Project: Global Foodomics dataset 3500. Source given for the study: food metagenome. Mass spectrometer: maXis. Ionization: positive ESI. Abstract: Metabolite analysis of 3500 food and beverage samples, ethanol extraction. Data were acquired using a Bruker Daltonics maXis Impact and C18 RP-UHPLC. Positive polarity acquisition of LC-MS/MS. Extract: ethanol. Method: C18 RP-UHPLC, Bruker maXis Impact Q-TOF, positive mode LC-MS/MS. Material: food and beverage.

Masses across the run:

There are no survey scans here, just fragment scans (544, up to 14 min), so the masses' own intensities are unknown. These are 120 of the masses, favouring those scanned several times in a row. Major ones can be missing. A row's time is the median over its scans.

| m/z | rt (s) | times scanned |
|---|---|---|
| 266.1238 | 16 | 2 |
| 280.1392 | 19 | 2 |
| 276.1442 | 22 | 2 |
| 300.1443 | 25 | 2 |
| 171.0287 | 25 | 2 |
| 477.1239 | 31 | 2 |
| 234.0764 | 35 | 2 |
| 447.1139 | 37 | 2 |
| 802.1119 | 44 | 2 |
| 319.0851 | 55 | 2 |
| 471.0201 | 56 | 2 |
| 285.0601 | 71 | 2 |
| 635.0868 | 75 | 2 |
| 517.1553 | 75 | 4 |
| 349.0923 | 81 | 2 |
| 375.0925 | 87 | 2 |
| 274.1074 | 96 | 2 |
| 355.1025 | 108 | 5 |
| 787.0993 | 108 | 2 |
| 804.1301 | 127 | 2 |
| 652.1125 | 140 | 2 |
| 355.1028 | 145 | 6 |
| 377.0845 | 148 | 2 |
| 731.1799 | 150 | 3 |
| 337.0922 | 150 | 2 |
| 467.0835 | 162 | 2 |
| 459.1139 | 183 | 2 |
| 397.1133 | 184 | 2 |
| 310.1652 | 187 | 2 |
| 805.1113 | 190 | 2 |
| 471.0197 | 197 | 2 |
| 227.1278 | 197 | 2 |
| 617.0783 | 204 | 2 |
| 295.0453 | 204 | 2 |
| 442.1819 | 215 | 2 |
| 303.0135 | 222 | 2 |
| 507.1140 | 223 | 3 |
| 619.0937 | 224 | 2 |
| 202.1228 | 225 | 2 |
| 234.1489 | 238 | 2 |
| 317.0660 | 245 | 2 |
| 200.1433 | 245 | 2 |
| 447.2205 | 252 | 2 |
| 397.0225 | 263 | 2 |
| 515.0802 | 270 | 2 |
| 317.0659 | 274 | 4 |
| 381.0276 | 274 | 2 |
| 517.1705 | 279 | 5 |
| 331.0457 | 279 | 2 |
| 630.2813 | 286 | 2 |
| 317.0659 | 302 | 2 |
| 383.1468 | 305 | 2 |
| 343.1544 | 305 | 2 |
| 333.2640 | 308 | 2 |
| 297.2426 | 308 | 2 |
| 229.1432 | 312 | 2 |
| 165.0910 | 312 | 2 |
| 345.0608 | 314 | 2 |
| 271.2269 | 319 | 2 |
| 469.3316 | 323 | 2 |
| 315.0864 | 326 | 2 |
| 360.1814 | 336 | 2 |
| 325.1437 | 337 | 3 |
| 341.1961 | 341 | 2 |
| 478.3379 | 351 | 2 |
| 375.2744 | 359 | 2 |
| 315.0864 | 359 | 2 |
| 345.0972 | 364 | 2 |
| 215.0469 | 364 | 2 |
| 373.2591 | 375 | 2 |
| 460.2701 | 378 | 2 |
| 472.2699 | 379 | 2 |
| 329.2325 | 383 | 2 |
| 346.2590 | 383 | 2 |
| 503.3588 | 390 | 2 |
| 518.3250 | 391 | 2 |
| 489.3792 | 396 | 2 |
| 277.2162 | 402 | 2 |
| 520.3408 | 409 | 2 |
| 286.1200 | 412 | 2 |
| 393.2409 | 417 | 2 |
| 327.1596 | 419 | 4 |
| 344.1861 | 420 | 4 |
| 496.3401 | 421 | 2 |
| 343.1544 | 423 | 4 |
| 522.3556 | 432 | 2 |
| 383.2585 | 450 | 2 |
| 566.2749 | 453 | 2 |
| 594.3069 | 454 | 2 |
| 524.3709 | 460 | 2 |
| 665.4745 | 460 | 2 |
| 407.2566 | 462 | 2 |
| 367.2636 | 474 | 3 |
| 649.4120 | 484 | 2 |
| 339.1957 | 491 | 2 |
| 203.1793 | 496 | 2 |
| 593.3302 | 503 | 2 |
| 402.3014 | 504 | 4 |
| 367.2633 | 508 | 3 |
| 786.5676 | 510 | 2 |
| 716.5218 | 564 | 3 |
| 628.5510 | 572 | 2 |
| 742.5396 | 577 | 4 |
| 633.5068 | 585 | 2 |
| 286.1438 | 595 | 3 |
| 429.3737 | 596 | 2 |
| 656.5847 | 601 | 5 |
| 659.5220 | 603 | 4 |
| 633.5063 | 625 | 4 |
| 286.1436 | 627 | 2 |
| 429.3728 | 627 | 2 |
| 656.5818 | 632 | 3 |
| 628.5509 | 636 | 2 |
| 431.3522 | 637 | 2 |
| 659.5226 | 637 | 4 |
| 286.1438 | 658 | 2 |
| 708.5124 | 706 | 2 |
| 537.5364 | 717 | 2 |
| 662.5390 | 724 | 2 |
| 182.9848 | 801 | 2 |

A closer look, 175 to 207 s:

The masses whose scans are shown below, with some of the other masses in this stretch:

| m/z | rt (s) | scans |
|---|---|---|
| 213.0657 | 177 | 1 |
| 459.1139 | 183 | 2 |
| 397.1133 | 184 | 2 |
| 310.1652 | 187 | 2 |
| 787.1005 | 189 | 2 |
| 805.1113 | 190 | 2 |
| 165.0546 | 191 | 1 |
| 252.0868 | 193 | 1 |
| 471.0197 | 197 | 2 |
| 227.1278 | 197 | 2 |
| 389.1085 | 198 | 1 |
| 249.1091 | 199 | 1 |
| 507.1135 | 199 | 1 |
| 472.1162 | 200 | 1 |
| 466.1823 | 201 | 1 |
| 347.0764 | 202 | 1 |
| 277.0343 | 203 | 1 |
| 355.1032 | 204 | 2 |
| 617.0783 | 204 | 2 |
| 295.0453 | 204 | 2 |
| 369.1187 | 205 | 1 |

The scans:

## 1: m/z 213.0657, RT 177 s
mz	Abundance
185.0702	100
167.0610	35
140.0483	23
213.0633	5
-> Likely formula C12H8N2O2 ([M+H]+, ion C12H9N2O2+). Confidence 1.00.
Candidates for C12H8N2O2 [M+H]+, with the chance of each:
- 9H-pyrido[3,4-b]indole-3-carboxylic acid, O=C(O)c1cc2c(cn1)[nH]c1ccccc12: 24%
- 1,6-Phenazinediol, O=c1cccc2[nH]c3c(O)cccc3nc1-2: 5%
- none of these: 71%
Fragment ions:
- m/z 167.0610 C11H7N2+ (CH2O2 lost)
- m/z 185.0702 C11H9N2O+ (CO lost)
- m/z 213.0633 C12H9N2O2+ (precursor)

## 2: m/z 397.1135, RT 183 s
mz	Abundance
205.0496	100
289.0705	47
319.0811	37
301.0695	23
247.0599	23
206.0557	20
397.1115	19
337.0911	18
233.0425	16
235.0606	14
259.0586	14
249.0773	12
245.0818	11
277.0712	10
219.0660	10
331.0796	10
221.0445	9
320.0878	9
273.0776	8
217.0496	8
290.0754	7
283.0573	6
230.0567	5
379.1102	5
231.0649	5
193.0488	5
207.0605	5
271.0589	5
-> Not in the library, but it fragments like Isobiflorin (Cc1cc(=O)c2c(O)cc(O)c(C3OC(CO)C(O)C(O)C3O)c2o1) offset by +42.0106 = +C2H2O. Ion C18H21O10+, neutral C18H20O10. The formula is firmer than the structure.
Fragment ions:
- m/z 193.0488 C10H9O4+
- m/z 205.0496 C11H9O4+
- m/z 217.0496 C12H9O4+
- m/z 219.0660 C12H11O4+
- m/z 231.0649 C13H11O4+
- m/z 235.0606 C12H11O5+
- m/z 247.0599 C13H11O5+
- m/z 271.0589 C15H11O5+
- m/z 277.0712 C14H13O6+
- m/z 289.0705 C15H13O6+
- m/z 301.0695 C16H13O6+
- m/z 319.0811 C16H15O7+ (C2H6O3 lost)
- m/z 337.0911 C16H17O8+ (C2H4O2 lost)
- m/z 397.1115 C18H21O10+ (precursor)

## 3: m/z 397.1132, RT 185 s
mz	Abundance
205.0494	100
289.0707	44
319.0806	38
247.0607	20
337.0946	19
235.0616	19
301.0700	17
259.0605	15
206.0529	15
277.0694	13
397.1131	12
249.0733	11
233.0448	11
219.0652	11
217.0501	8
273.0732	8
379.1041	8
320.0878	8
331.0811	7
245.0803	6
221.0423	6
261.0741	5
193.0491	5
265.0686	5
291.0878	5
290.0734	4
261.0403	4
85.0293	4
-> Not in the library, but it fragments like Isobiflorin (Cc1cc(=O)c2c(O)cc(O)c(C3OC(CO)C(O)C(O)C3O)c2o1) offset by +42.0106 = +C2H2O. Formula C18H20O10, [M+H]+. Treat the relationship as a lead only.
Fragment ions:
- m/z 193.0491 C10H9O4+
- m/z 205.0494 C11H9O4+
- m/z 217.0501 C12H9O4+
- m/z 219.0652 C12H11O4+
- m/z 233.0448 C12H9O5+
- m/z 245.0803 C14H13O4+
- m/z 247.0607 C13H11O5+
- m/z 259.0605 C14H11O5+
- m/z 277.0694 C14H13O6+
- m/z 289.0707 C15H13O6+
- m/z 301.0700 C16H13O6+
- m/z 319.0806 C16H15O7+ (C2H6O3 lost)
- m/z 331.0811 C17H15O7+
- m/z 397.1131 C18H21O10+ (precursor)

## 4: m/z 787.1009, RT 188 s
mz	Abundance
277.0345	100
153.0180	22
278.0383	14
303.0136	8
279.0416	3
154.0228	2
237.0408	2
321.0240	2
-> Likely formula C34H26O22 ([M+H]+, ion C34H27O22+). Confidence 0.97. Class: Tannins.
Candidates for C34H26O22 [M+H]+, with the chance of each:
- Tellimagrandin I, O=C(OC1C(O)OC2COC(=O)c3cc(O)c(O)c(O)c3-c3c(cc(O)c(O)c3O)C(=O)OC2C1OC(=O)c1cc(O)c(O)c(O)c1)c1cc(O)c(O)c(O)c1: 11%
- O=C(OCC1OC(OC(=O)c2cc(O)c(O)c(O)c2)C(O)C2OC(=O)c3cc(O)c(O)c(O)c3-c3c(cc(O)c(O)c3O)C(=O)OC12)c1cc(O)c(O)c(O)c1: 4%
- none of these: 85%
Fragment ions:
- m/z 153.0180 C7H5O4+
- m/z 277.0345 C13H9O7+

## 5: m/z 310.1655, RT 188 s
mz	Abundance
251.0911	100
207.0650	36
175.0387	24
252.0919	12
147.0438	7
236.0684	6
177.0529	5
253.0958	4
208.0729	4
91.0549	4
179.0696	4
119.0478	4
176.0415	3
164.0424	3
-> Sinapine, C16H24NO5, [M]+, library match (level 2). SMILES COc1cc(C=CC(=O)OCC[N+](C)(C)C)cc(OC)c1O Regioisomers cannot be ruled out by MS2. Belongs to Phenylpropanoids and polyketides > Cinnamic acids and derivatives.
Fragment ions:
- m/z 147.0438 C9H7O2+ coumaroyl acylium
- m/z 179.0696 C10H11O3+
- m/z 207.0650 C11H11O4+
- m/z 251.0911 C13H15O5+ (C3H9N lost)

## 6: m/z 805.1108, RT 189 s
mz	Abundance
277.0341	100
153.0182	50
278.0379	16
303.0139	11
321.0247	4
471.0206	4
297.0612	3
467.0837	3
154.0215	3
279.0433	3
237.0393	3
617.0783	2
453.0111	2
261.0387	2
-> Likely formula C34H28O23 ([M+H]+, ion C34H29O23+). Confidence 0.78. Class: Tannins.
Fragment ions:
- m/z 153.0182 C7H5O4+
- m/z 277.0341 C13H9O7+

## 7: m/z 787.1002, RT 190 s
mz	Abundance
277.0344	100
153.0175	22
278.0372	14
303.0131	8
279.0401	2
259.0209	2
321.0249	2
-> Likely formula C34H26O22 ([M+H]+, ion C34H27O22+). Confidence 0.97. Class: Tannins.
Candidates for C34H26O22 [M+H]+, with the chance of each:
- Tellimagrandin I, O=C(OC1C(O)OC2COC(=O)c3cc(O)c(O)c(O)c3-c3c(cc(O)c(O)c3O)C(=O)OC2C1OC(=O)c1cc(O)c(O)c(O)c1)c1cc(O)c(O)c(O)c1: 11%
- O=C(OCC1OC(OC(=O)c2cc(O)c(O)c(O)c2)C(O)C2OC(=O)c3cc(O)c(O)c(O)c3-c3c(cc(O)c(O)c3O)C(=O)OC12)c1cc(O)c(O)c(O)c1: 4%
- none of these: 85%
Fragment ions:
- m/z 153.0175 C7H5O4+
- m/z 277.0344 C13H9O7+

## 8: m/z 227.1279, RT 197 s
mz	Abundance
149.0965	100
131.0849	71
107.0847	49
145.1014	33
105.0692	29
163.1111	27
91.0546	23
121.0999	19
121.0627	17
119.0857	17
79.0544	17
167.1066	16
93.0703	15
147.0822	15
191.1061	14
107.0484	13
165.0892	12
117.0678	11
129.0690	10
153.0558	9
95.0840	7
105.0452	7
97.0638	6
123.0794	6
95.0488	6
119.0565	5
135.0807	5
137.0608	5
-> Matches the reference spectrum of 12-hydroxyjasmonic acid. Formula C12H18O4, ion [M+H]+, structure O=C(O)CC1CCC(=O)C1CC=CCCO. A positional isomer or stereoisomer could give the same spectrum. Compound class: Fatty Acyls.
Fragment ions:
- m/z 79.0544 C6H7+
- m/z 91.0546 C7H7+
- m/z 93.0703 C7H9+
- m/z 95.0488 C6H7O+
- m/z 97.0638 C6H9O+
- m/z 105.0692 C8H9+
- m/z 107.0484 C7H7O+
- m/z 107.0847 C8H11+
- m/z 119.0857 C9H11+
- m/z 129.0690 C10H9+
- m/z 131.0849 C10H11+
- m/z 145.1014 C11H13+
- m/z 149.0965 C10H13O+ (C2H6O3 lost)
- m/z 163.1111 C11H15O+ (CH2O2 + H2O lost)
- m/z 167.1066 C10H15O2+ (C2H4O2 lost)
- m/z 191.1061 C12H15O2+ (2 H2O lost)

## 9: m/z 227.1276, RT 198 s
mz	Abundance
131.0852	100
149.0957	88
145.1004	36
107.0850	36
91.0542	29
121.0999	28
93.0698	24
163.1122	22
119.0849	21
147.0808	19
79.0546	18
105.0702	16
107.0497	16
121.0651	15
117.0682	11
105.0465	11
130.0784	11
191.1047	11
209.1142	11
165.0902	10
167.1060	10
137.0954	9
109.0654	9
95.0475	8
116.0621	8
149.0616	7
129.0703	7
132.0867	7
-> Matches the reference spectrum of 12-hydroxyjasmonic acid. Formula C12H18O4, ion [M+H]+, structure O=C(O)CC1CCC(=O)C1CC=CCCO. (Fatty Acyls).
Fragment ions:
- m/z 79.0546 C6H7+
- m/z 91.0542 C7H7+
- m/z 93.0698 C7H9+
- m/z 105.0702 C8H9+
- m/z 107.0497 C7H7O+
- m/z 107.0850 C8H11+
- m/z 109.0654 C7H9O+
- m/z 119.0849 C9H11+
- m/z 121.0651 C8H9O+
- m/z 129.0703 C10H9+
- m/z 130.0784 C10H10+•
- m/z 131.0852 C10H11+
- m/z 137.0954 C9H13O+ (C3H6O3 lost)
- m/z 145.1004 C11H13+
- m/z 147.0808 C10H11O+
- m/z 149.0957 C10H13O+ (C2H6O3 lost)
- m/z 163.1122 C11H15O+ (CH2O2 + H2O lost)
- m/z 165.0902 C10H13O2+ (C2H6O2 lost)
- m/z 167.1060 C10H15O2+ (C2H4O2 lost)

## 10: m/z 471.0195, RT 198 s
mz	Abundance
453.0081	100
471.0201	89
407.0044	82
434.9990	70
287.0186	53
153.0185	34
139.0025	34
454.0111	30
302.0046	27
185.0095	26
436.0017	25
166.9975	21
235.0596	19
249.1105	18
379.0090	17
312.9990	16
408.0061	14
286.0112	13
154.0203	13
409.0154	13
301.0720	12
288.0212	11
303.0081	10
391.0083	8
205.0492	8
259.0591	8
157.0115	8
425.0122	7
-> Likely formula C21H10O13 ([M+H]+, ion C21H11O13+). Confidence 0.96.
Candidates for C21H10O13 [M+H]+, with the chance of each:
- Valoneic acid dilactone, O=C(O)c1cc(O)c(O)c(O)c1Oc1cc2c(=O)oc3c(O)c(O)cc4c(=O)oc(c1O)c2c34: 18%
- none of these: 82%

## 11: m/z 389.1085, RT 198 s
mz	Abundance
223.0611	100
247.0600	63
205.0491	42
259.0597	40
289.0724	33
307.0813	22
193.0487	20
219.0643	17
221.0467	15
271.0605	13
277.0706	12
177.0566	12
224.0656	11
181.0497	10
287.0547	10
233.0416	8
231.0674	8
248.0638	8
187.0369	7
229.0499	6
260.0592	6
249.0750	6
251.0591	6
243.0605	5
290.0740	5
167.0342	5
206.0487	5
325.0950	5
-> Tentative formulas, best first: C13H23N2NaO8P+, score 0.08.

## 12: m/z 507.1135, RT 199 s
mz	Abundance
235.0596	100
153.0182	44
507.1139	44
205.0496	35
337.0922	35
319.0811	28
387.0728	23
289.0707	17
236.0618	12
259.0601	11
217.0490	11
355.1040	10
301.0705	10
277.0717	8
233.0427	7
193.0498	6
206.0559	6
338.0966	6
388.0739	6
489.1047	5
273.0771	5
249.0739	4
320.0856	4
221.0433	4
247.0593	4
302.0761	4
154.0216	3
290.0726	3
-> [M+H]+ of C23H22O13; a weak lead is Cc1cc(=O)c2c(O)cc(O)c(C3OC(CO)C(O)C(O)C3OC(=O)c3cc(O)c(O)c(O)c3)c2o1 or something close to it. Confidence 0.51. Class: Organooxygen compounds.
Candidates for C23H22O13 [M+H]+, with the chance of each:
- Cc1cc(=O)c2c(O)cc(O)c(C3OC(CO)C(O)C(O)C3OC(=O)c3cc(O)c(O)c(O)c3)c2o1: 15%
- Cc1cc(=O)c2c(O)cc(O)c(C3OC(COC(=O)c4cc(O)c(O)c(O)c4)C(O)C(O)C3O)c2o1: 7%
- Cc1cc(=O)c2c(O)c(C3OC(CO)C(O)C(O)C3OC(=O)c3cc(O)c(O)c(O)c3)c(O)cc2o1: 5%
- none of these: 73%
Fragment ions:
- m/z 153.0182 C7H5O4+
- m/z 193.0498 C10H9O4+
- m/z 205.0496 C11H9O4+
- m/z 217.0490 C12H9O4+
- m/z 235.0596 C12H11O5+
- m/z 259.0601 C14H11O5+
- m/z 289.0707 C15H13O6+
- m/z 301.0705 C16H13O6+
- m/z 319.0811 C16H15O7+
- m/z 337.0922 C16H17O8+
- m/z 507.1139 C23H23O13+ (precursor)

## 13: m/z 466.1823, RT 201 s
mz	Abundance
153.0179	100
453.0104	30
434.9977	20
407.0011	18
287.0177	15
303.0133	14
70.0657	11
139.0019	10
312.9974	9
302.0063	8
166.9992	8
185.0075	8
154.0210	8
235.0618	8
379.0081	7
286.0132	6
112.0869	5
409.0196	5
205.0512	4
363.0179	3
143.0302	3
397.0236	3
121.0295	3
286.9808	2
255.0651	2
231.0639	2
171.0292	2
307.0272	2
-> Small ions: 112.0869 C5H10N3+, 70.0657 C4H8N+.

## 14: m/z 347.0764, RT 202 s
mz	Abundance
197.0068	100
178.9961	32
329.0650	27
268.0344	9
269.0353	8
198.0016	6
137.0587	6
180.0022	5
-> Precursor loses H2O to 329.0650.

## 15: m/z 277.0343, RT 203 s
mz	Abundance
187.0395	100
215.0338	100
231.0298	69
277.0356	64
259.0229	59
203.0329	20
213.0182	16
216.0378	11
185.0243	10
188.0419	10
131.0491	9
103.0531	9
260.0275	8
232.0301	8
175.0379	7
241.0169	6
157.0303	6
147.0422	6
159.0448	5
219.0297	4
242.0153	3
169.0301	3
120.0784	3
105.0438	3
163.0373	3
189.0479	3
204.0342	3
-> Likely formula C13H8O7 ([M+H]+, ion C13H9O7+). Confidence 0.95.
Candidates for C13H8O7 [M+H]+, with the chance of each:
- urolithin M5, O=c1oc2c(O)c(O)ccc2c2c(O)c(O)c(O)cc12: 8%
- O=C(O)c1cc(O)c2c3c(c(O)cc(O)c13)COC2=O (in silico): 4%
- none of these: 88%
Fragment ions:
- m/z 131.0491 C9H7O+
- m/z 159.0448 C10H7O2+
- m/z 175.0379 C10H7O3+
- m/z 187.0395 C11H7O3+ (C2H2O4 lost)
- m/z 203.0329 C11H7O4+ (C2H2O3 lost)
- m/z 215.0338 C12H7O4+ (CH2O3 lost)
- m/z 259.0229 C13H7O6+ (H2O lost)
- m/z 277.0356 C13H9O7+ (precursor)

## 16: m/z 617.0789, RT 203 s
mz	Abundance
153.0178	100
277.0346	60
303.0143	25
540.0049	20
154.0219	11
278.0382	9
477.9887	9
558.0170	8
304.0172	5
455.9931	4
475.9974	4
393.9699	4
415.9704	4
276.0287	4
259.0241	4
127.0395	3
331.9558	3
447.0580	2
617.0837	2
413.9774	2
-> [M+H-H2O]+ of C27H22O18; probably Corilagin, O=C(OC1OC2COC(=O)c3cc(O)c(O)c(O)c3-c3c(cc(O)c(O)c3O)C(=O)OC(C2O)C1O)c1cc(O)c(O)c(O)c1 or a near isomer. Confidence 0.72. Class: Tannins.
Candidates for C27H22O18 [M+H-H2O]+, with the chance of each:
- Corilagin, O=C(OC1OC2COC(=O)c3cc(O)c(O)c(O)c3-c3c(cc(O)c(O)c3O)C(=O)OC(C2O)C1O)c1cc(O)c(O)c(O)c1: 19%
- none of these: 81%
Fragment ions:
- m/z 153.0178 C7H5O4+
- m/z 277.0346 C13H9O7+
- m/z 617.0837 C27H21O17+ (precursor)

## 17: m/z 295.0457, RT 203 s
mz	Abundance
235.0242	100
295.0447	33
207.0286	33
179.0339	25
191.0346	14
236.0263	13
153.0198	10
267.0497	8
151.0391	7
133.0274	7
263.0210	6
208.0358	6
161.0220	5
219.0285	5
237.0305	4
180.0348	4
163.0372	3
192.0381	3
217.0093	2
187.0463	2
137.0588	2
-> Likely formula C13H10O8 ([M+H]+, ion C13H11O8+). Confidence 0.92.
Fragment ions:
- m/z 133.0274 C8H5O2+
- m/z 151.0391 C8H7O3+
- m/z 179.0339 C9H7O4+
- m/z 191.0346 C10H7O4+
- m/z 207.0286 C10H7O5+ (C3H4O3 lost)
- m/z 219.0285 C11H7O5+ (C2H4O3 lost)
- m/z 235.0242 C11H7O6+ (C2H4O2 lost)
- m/z 267.0497 C12H11O7+ (CO lost)
- m/z 295.0447 C13H11O8+ (precursor)

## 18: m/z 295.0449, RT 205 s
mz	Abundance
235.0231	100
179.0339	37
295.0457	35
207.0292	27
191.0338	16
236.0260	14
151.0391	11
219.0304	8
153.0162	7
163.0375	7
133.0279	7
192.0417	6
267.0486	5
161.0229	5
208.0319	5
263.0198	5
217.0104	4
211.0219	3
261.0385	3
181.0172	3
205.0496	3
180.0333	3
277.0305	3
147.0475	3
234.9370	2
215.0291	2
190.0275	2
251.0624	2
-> Likely formula C13H10O8 ([M+H]+, ion C13H11O8+). Confidence 0.92.
Fragment ions:
- m/z 133.0279 C8H5O2+
- m/z 151.0391 C8H7O3+
- m/z 161.0229 C9H5O3+
- m/z 179.0339 C9H7O4+
- m/z 191.0338 C10H7O4+
- m/z 207.0292 C10H7O5+ (C3H4O3 lost)
- m/z 235.0231 C11H7O6+ (C2H4O2 lost)
- m/z 295.0457 C13H11O8+ (precursor)

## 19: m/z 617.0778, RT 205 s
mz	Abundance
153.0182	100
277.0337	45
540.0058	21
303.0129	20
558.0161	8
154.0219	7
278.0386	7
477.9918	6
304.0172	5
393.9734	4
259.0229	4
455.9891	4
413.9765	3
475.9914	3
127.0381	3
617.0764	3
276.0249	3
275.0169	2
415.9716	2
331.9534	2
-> [M+H-H2O]+ of C27H22O18; probably Corilagin, O=C(OC1OC2COC(=O)c3cc(O)c(O)c(O)c3-c3c(cc(O)c(O)c3O)C(=O)OC(C2O)C1O)c1cc(O)c(O)c(O)c1 or a near isomer. Confidence 0.72. Class: Tannins.
Candidates for C27H22O18 [M+H-H2O]+, with the chance of each:
- Corilagin, O=C(OC1OC2COC(=O)c3cc(O)c(O)c(O)c3-c3c(cc(O)c(O)c3O)C(=O)OC(C2O)C1O)c1cc(O)c(O)c(O)c1: 19%
- none of these: 81%
Fragment ions:
- m/z 153.0182 C7H5O4+
- m/z 277.0337 C13H9O7+
- m/z 617.0764 C27H21O17+ (precursor)

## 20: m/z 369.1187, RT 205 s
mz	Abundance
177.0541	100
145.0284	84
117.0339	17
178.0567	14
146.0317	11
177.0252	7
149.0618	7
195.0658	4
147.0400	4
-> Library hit: 4-Feruloylquinic acid; C17H20O9; [M+H]+; c1cc(O)c(OC)cc1C=CC(=O)OC1C(O)CC(O)(C(=O)O)CC1O. Alternative with the same formula: 3-O-Feruloylquinic acid (COc1cc(C=CC(=O)OC2CC(O)(C(=O)O)CC(O)C2O)ccc1O). Class: Organic oxygen compounds / Organooxygen compounds.
Fragment ions:
- m/z 117.0339 C8H5O+
- m/z 145.0284 C9H5O2+
- m/z 177.0541 C10H9O3+

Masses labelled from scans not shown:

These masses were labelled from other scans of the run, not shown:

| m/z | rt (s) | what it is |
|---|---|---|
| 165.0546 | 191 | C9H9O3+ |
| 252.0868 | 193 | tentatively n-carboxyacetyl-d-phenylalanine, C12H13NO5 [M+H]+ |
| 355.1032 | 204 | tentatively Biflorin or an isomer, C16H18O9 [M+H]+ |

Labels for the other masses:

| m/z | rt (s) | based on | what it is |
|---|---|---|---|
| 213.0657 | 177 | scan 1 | probably C12H8N2O2 [M+H]+ |
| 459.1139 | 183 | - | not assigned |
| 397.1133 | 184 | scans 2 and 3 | probably C18H20O10 [M+H]+ |
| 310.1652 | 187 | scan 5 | putatively Sinapine, C16H24NO5 [M]+ |
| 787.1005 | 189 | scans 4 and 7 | probably C34H26O22 [M+H]+ |
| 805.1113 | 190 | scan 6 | probably C34H28O23 [M+H]+ |
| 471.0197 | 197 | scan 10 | probably C21H10O13 [M+H]+ |
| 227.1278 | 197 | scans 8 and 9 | putatively 12-hydroxyjasmonic acid, C12H18O4 [M+H]+ |
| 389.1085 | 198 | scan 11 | not assigned |
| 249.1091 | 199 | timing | probably [M+Na]+ of the molecule that gives 227.1278 (putatively 12-hydroxyjasmonic acid) |
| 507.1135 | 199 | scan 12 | tentatively Cc1cc(=O)c2c(O)cc(O)c(C3OC(CO)C(O)C(O)C3OC(=O)c3cc(O)c(O)c(O)c3)c2o1 or an isomer, C23H22O13 [M+H]+ |
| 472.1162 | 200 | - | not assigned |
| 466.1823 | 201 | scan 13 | not assigned |
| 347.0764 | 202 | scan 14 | not assigned |
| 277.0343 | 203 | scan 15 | probably C13H8O7 [M+H]+ |
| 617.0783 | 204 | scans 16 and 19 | likely Corilagin or an isomer, C27H22O18 [M+H-H2O]+ |
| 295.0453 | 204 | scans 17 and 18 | probably C13H10O8 [M+H]+ |
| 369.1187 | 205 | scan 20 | putatively 4-Feruloylquinic acid or an isomer, C17H20O9 [M+H]+ |

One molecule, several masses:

- At 197 s, 2 masses probably come from one molecule, putatively 12-hydroxyjasmonic acid (C12H18O4): 227.1278 [M+H]+ and 249.1091 [M+Na]+.